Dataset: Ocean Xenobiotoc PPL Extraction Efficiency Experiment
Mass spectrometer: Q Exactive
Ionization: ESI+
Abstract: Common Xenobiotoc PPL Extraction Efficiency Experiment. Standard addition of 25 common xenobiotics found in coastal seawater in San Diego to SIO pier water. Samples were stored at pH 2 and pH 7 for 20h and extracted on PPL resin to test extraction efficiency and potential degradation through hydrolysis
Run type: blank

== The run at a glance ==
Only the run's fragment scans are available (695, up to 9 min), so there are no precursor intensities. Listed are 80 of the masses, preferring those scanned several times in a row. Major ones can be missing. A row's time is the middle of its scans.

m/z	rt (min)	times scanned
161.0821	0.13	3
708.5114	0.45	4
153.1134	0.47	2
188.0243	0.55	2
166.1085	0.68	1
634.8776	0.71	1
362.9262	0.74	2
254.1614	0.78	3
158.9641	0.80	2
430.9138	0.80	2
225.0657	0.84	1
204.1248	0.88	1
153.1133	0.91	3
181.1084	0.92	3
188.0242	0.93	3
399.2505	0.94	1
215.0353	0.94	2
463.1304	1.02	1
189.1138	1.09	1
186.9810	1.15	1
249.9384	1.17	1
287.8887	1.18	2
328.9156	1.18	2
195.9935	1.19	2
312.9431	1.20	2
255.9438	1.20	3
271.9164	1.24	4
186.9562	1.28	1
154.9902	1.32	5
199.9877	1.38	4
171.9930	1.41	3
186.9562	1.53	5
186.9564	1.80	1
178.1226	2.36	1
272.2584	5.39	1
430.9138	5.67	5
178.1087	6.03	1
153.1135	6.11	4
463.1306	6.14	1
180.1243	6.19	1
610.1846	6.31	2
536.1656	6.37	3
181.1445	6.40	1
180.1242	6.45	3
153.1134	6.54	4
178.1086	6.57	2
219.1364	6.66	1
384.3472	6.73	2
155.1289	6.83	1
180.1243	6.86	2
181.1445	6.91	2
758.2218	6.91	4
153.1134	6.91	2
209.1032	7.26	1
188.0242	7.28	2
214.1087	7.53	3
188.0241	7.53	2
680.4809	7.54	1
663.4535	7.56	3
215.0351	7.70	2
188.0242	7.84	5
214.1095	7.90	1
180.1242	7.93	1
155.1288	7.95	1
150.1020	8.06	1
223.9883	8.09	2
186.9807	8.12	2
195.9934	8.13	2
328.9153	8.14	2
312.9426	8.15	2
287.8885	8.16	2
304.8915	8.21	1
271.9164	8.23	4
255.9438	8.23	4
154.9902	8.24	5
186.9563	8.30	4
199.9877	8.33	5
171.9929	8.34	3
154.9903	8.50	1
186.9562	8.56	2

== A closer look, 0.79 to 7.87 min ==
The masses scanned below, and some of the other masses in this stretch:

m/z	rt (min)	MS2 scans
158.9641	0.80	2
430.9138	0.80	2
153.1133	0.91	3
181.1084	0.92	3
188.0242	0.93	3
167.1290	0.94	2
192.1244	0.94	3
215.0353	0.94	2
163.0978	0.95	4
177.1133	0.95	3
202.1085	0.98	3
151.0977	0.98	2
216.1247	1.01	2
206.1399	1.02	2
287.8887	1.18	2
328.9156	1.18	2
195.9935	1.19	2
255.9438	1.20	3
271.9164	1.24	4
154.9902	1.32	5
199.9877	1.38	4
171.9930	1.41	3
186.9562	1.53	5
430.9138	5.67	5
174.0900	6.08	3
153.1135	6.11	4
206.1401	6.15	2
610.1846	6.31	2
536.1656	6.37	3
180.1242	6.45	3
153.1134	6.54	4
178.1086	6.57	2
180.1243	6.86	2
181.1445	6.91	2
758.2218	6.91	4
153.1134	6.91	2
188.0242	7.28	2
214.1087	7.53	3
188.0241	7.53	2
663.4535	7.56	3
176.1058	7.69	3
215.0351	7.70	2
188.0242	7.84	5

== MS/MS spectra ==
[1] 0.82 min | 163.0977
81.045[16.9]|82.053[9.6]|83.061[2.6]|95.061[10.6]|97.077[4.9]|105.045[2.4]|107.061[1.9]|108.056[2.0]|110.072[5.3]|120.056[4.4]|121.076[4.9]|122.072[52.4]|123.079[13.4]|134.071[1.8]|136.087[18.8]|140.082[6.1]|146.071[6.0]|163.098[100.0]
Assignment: Ion formula C8H11N4+; adduct and structure open. (p = 1.00).
Fragment ions:
  81.045 C4H5N2+ (C4H6N2 lost)
  83.061 C4H7N2+ (C4H4N2 lost)
  95.061 C5H7N2+ (C3H4N2 lost)
  97.077 C5H9N2+ (C3H2N2 lost)
  105.045 C6H5N2+ (C2H6N2 lost)
  110.072 C5H8N3+ (C3H3N lost)
  120.056 C6H6N3+ (C2H5N lost)
  121.076 C7H9N2+ (CH2N2 lost)
  122.072 C6H8N3+ (C2H3N lost)
  123.079 C6H9N3+•
  136.087 C7H10N3+ (HCN lost)
  163.098 C8H11N4+ (precursor)

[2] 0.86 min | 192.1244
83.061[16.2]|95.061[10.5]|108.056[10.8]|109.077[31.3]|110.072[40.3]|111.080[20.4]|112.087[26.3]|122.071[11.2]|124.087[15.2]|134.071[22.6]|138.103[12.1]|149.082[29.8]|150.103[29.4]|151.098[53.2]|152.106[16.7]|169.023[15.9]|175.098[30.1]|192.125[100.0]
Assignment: Ion formula C9H14N5+; adduct and structure open. (p = 1.00).
Fragment ions:
  83.061 C4H7N2+
  95.061 C5H7N2+ (C4H7N3 lost)
  108.056 C5H6N3+ (C4H8N2 lost)
  109.077 C6H9N2+ (C3H5N3 lost)
  110.072 C5H8N3+ (C4H6N2 lost)
  112.087 C5H10N3+ (C4H4N2 lost)
  122.071 C6H8N3+ (C3H6N2 lost)
  124.087 C6H10N3+ (C3H4N2 lost)
  134.071 C7H8N3+ (C2H6N2 lost)
  138.103 C7H12N3+ (C2H2N2 lost)
  149.082 C7H9N4+ (C2H5N lost)
  150.103 C8H12N3+ (CH2N2 lost)
  151.098 C7H11N4+ (C2H3N lost)
  152.106 C7H12N4+•
  175.098 C9H11N4+ (NH3 lost)
  192.125 C9H14N5+ (precursor)

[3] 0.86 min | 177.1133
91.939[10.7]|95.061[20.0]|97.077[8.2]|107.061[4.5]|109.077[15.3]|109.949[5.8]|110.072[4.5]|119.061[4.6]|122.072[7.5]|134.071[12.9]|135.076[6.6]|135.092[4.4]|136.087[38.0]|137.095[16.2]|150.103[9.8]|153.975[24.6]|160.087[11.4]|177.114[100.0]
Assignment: Ion formula C9H13N4+; adduct and structure open. (p = 1.00).
Fragment ions:
  95.061 C5H7N2+ (C4H6N2 lost)
  97.077 C5H9N2+ (C4H4N2 lost)
  107.061 C6H7N2+ (C3H6N2 lost)
  109.077 C6H9N2+ (C3H4N2 lost)
  110.072 C5H8N3+ (C4H5N lost)
  119.061 C7H7N2+ (C2H6N2 lost)
  122.072 C6H8N3+ (C3H5N lost)
  134.071 C7H8N3+ (C2H5N lost)
  135.092 C8H11N2+ (CH2N2 lost)
  136.087 C7H10N3+ (C2H3N lost)
  137.095 C7H11N3+•
  150.103 C8H12N3+ (HCN lost)
  160.087 C9H10N3+ (NH3 lost)
  177.114 C9H13N4+ (precursor)

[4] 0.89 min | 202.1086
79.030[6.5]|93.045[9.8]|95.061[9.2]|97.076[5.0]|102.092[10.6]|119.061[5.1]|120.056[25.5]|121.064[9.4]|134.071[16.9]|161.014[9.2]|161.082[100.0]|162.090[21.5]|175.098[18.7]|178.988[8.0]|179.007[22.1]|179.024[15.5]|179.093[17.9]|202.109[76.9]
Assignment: Ion formula C10H12N5+; adduct and structure open. (p = 0.99).
Fragment ions:
  79.030 C4H3N2+
  93.045 C5H5N2+
  95.061 C5H7N2+
  97.076 C5H9N2+
  119.061 C7H7N2+ (C3H5N3 lost)
  120.056 C6H6N3+ (C4H6N2 lost)
  134.071 C7H8N3+ (C3H4N2 lost)
  161.082 C8H9N4+ (C2H3N lost)
  162.090 C8H10N4+•
  175.098 C9H11N4+ (HCN lost)
  202.109 C10H12N5+ (precursor)

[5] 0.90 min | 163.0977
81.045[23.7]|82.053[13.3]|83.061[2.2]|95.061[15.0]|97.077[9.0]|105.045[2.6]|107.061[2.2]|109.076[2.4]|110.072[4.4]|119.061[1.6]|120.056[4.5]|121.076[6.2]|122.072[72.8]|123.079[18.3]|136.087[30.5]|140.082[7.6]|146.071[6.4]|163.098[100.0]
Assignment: Ion formula C8H11N4+; adduct and structure open. (p = 1.00).
Fragment ions:
  81.045 C4H5N2+ (C4H6N2 lost)
  95.061 C5H7N2+ (C3H4N2 lost)
  97.077 C5H9N2+ (C3H2N2 lost)
  110.072 C5H8N3+ (C3H3N lost)
  120.056 C6H6N3+ (C2H5N lost)
  121.076 C7H9N2+ (CH2N2 lost)
  122.072 C6H8N3+ (C2H3N lost)
  123.079 C6H9N3+•
  136.087 C7H10N3+ (HCN lost)
  146.071 C8H8N3+ (NH3 lost)
  163.098 C8H11N4+ (precursor)

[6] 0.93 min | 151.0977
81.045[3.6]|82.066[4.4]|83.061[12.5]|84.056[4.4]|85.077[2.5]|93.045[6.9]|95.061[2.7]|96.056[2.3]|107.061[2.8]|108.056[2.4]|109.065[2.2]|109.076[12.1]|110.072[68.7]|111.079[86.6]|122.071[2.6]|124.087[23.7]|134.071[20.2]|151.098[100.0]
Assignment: Ion formula C7H11N4+; adduct and structure open. (p = 0.99).
Fragment ions:
  81.045 C4H5N2+ (C3H6N2 lost)
  82.066 C5H8N+ (C2H3N3 lost)
  83.061 C4H7N2+ (C3H4N2 lost)
  84.056 C3H6N3+ (C4H5N lost)
  93.045 C5H5N2+ (C2H6N2 lost)
  109.076 C6H9N2+ (CH2N2 lost)
  110.072 C5H8N3+ (C2H3N lost)
  124.087 C6H10N3+ (HCN lost)
  134.071 C7H8N3+ (NH3 lost)
  151.098 C7H11N4+ (precursor)

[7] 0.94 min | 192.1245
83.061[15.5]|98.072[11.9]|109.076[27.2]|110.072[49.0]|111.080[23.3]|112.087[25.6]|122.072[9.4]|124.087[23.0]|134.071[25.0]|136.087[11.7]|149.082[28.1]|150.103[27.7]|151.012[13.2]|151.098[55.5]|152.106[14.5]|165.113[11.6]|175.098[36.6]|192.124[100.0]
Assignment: Ion formula C9H14N5+; adduct and structure open. (p = 1.00).
Fragment ions:
  83.061 C4H7N2+
  98.072 C4H8N3+ (C5H6N2 lost)
  109.076 C6H9N2+ (C3H5N3 lost)
  110.072 C5H8N3+ (C4H6N2 lost)
  112.087 C5H10N3+ (C4H4N2 lost)
  122.072 C6H8N3+ (C3H6N2 lost)
  124.087 C6H10N3+ (C3H4N2 lost)
  134.071 C7H8N3+ (C2H6N2 lost)
  136.087 C7H10N3+ (C2H4N2 lost)
  149.082 C7H9N4+ (C2H5N lost)
  150.103 C8H12N3+ (CH2N2 lost)
  151.098 C7H11N4+ (C2H3N lost)
  152.106 C7H12N4+•
  165.113 C8H13N4+ (HCN lost)
  175.098 C9H11N4+ (NH3 lost)
  192.124 C9H14N5+ (precursor)

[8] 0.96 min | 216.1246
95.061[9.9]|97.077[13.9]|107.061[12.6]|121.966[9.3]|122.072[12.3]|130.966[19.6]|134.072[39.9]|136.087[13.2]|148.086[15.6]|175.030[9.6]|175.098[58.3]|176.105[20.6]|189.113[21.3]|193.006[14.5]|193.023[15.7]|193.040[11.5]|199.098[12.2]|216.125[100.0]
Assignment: Ion formula C11H14N5+; adduct and structure open. (p = 1.00).
Fragment ions:
  95.061 C5H7N2+
  97.077 C5H9N2+
  107.061 C6H7N2+
  122.072 C6H8N3+ (C5H6N2 lost)
  134.072 C7H8N3+ (C4H6N2 lost)
  136.087 C7H10N3+ (C4H4N2 lost)
  175.098 C9H11N4+ (C2H3N lost)
  176.105 C9H12N4+•
  189.113 C10H13N4+ (HCN lost)
  199.098 C11H11N4+ (NH3 lost)
  216.125 C11H14N5+ (precursor)

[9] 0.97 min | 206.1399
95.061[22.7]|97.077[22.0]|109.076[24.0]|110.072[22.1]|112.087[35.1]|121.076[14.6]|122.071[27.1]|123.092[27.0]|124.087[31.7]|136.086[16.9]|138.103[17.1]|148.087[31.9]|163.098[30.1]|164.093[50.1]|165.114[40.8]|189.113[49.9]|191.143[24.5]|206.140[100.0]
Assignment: Ion formula C10H16N5+; adduct and structure open. (p = 0.97).
Fragment ions:
  95.061 C5H7N2+
  97.077 C5H9N2+
  109.076 C6H9N2+ (C4H7N3 lost)
  110.072 C5H8N3+ (C5H8N2 lost)
  112.087 C5H10N3+ (C5H6N2 lost)
  121.076 C7H9N2+ (C3H7N3 lost)
  122.071 C6H8N3+ (C4H8N2 lost)
  123.092 C7H11N2+ (C3H5N3 lost)
  124.087 C6H10N3+ (C4H6N2 lost)
  138.103 C7H12N3+ (C3H4N2 lost)
  148.087 C8H10N3+ (C2H6N2 lost)
  163.098 C8H11N4+ (C2H5N lost)
  164.093 C7H10N5+ (C3H6 lost)
  165.114 C8H13N4+ (C2H3N lost)
  189.113 C10H13N4+ (NH3 lost)
  206.140 C10H16N5+ (precursor)

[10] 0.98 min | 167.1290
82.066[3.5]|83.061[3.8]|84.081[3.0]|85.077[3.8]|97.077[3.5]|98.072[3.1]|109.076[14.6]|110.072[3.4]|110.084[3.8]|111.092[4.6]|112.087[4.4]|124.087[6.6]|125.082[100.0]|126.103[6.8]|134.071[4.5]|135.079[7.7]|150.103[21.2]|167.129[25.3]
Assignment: Ion formula C8H15N4+; adduct and structure open. (p = 1.00).
Fragment ions:
  109.076 C6H9N2+ (C2H6N2 lost)
  111.092 C6H11N2+ (C2H4N2 lost)
  112.087 C5H10N3+ (C3H5N lost)
  124.087 C6H10N3+ (C2H5N lost)
  125.082 C5H9N4+ (C3H6 lost)
  126.103 C6H12N3+ (C2H3N lost)
  150.103 C8H12N3+ (NH3 lost)
  167.129 C8H15N4+ (precursor)

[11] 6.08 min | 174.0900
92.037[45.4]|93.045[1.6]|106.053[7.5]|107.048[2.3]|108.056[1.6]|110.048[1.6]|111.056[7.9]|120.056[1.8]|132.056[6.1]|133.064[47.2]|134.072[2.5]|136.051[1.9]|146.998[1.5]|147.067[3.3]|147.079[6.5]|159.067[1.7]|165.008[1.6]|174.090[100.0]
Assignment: Mass differences fit HCN to 147.079. Low-mass fragments fit 134.072 C7H8N3+, 132.056 C7H6N3+. No confident formula. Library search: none.

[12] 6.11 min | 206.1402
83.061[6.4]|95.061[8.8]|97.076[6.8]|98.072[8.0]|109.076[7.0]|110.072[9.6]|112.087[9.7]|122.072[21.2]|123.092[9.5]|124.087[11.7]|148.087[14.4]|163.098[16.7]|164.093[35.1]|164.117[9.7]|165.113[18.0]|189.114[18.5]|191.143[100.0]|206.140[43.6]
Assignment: Tentative composition C10H16N5+. (p = 0.66).
Fragment ions:
  83.061 C4H7N2+
  95.061 C5H7N2+
  97.076 C5H9N2+
  98.072 C4H8N3+
  109.076 C6H9N2+ (C4H7N3 lost)
  110.072 C5H8N3+ (C5H8N2 lost)
  112.087 C5H10N3+ (C5H6N2 lost)
  122.072 C6H8N3+ (C4H8N2 lost)
  123.092 C7H11N2+ (C3H5N3 lost)
  124.087 C6H10N3+ (C4H6N2 lost)
  148.087 C8H10N3+ (C2H6N2 lost)
  163.098 C8H11N4+ (C2H5N lost)
  164.093 C7H10N5+ (C3H6 lost)
  165.113 C8H13N4+ (C2H3N lost)
  189.114 C10H13N4+ (NH3 lost)
  206.140 C10H16N5+ (precursor)

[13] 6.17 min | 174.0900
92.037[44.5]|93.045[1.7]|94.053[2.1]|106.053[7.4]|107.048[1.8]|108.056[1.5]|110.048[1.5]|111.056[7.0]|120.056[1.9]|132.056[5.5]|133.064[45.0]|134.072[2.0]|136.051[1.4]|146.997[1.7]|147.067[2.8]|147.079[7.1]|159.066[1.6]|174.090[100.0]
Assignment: Mass differences fit HCN to 147.079. Low-mass fragments fit 132.056 C7H6N3+. No confident formula. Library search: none.

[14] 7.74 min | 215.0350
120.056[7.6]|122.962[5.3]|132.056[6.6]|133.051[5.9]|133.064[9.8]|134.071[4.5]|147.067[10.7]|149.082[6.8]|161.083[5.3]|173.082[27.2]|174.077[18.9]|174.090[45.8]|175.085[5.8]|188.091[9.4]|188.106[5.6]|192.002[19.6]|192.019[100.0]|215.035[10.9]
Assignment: Low-mass fragments fit 132.056 C7H6N3+, 120.056 C6H6N3+. No confident formula. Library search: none.

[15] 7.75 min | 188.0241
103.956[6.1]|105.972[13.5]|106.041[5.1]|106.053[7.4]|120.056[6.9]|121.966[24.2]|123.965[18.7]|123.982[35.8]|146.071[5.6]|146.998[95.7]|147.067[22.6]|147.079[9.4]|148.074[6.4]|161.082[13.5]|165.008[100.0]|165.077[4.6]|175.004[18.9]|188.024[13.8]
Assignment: Low-mass fragments fit 120.056 C6H6N3+, 106.041 C5H4N3+. No confident formula. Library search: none.

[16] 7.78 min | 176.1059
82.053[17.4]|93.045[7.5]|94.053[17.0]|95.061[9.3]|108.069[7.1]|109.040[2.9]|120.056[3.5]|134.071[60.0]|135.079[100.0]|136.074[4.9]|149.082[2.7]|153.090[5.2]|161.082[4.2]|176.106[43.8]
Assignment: Low-mass fragments fit 134.071 C7H8N3+. No confident formula. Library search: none.

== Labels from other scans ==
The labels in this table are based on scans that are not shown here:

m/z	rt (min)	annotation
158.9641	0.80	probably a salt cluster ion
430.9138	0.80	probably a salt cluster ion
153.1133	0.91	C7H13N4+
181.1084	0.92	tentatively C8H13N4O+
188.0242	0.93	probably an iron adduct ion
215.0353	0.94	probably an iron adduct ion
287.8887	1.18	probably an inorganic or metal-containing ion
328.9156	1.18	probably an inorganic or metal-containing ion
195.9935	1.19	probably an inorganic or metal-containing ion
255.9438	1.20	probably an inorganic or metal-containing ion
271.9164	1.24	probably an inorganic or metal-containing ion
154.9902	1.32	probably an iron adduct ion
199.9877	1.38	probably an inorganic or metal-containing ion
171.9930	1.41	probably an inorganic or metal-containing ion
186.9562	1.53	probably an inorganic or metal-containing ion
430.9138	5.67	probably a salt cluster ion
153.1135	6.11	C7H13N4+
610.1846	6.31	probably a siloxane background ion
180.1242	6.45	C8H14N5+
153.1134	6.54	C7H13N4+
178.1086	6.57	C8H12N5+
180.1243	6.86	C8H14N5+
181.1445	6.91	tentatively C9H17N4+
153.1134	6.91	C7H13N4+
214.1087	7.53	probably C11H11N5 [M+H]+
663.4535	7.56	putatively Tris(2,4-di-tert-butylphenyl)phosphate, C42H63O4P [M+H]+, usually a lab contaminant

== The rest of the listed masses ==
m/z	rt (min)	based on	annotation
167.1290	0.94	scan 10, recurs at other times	C8H15N4+ (perhaps background, or a peak's tail)
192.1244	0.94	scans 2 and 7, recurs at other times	C9H14N5+ (perhaps background, or a peak's tail)
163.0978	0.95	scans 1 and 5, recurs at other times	C8H11N4+ (perhaps background, or a peak's tail)
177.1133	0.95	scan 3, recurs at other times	C9H13N4+ (perhaps background, or a peak's tail)
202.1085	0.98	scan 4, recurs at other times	C10H12N5+ (perhaps background, or a peak's tail)
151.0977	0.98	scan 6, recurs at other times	C7H11N4+ (perhaps background, or a peak's tail)
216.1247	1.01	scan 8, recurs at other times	C11H14N5+ (perhaps background, or a peak's tail)
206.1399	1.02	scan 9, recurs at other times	C10H16N5+ (perhaps background, or a peak's tail)
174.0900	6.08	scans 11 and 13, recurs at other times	not assigned (perhaps background, or a peak's tail)
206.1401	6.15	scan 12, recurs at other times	tentatively C10H16N5+ (perhaps background, or a peak's tail)
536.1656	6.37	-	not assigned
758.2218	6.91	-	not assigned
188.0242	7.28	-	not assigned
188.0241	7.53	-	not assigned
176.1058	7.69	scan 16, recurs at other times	not assigned (perhaps background, or a peak's tail)
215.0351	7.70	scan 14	not assigned
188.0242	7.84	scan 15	not assigned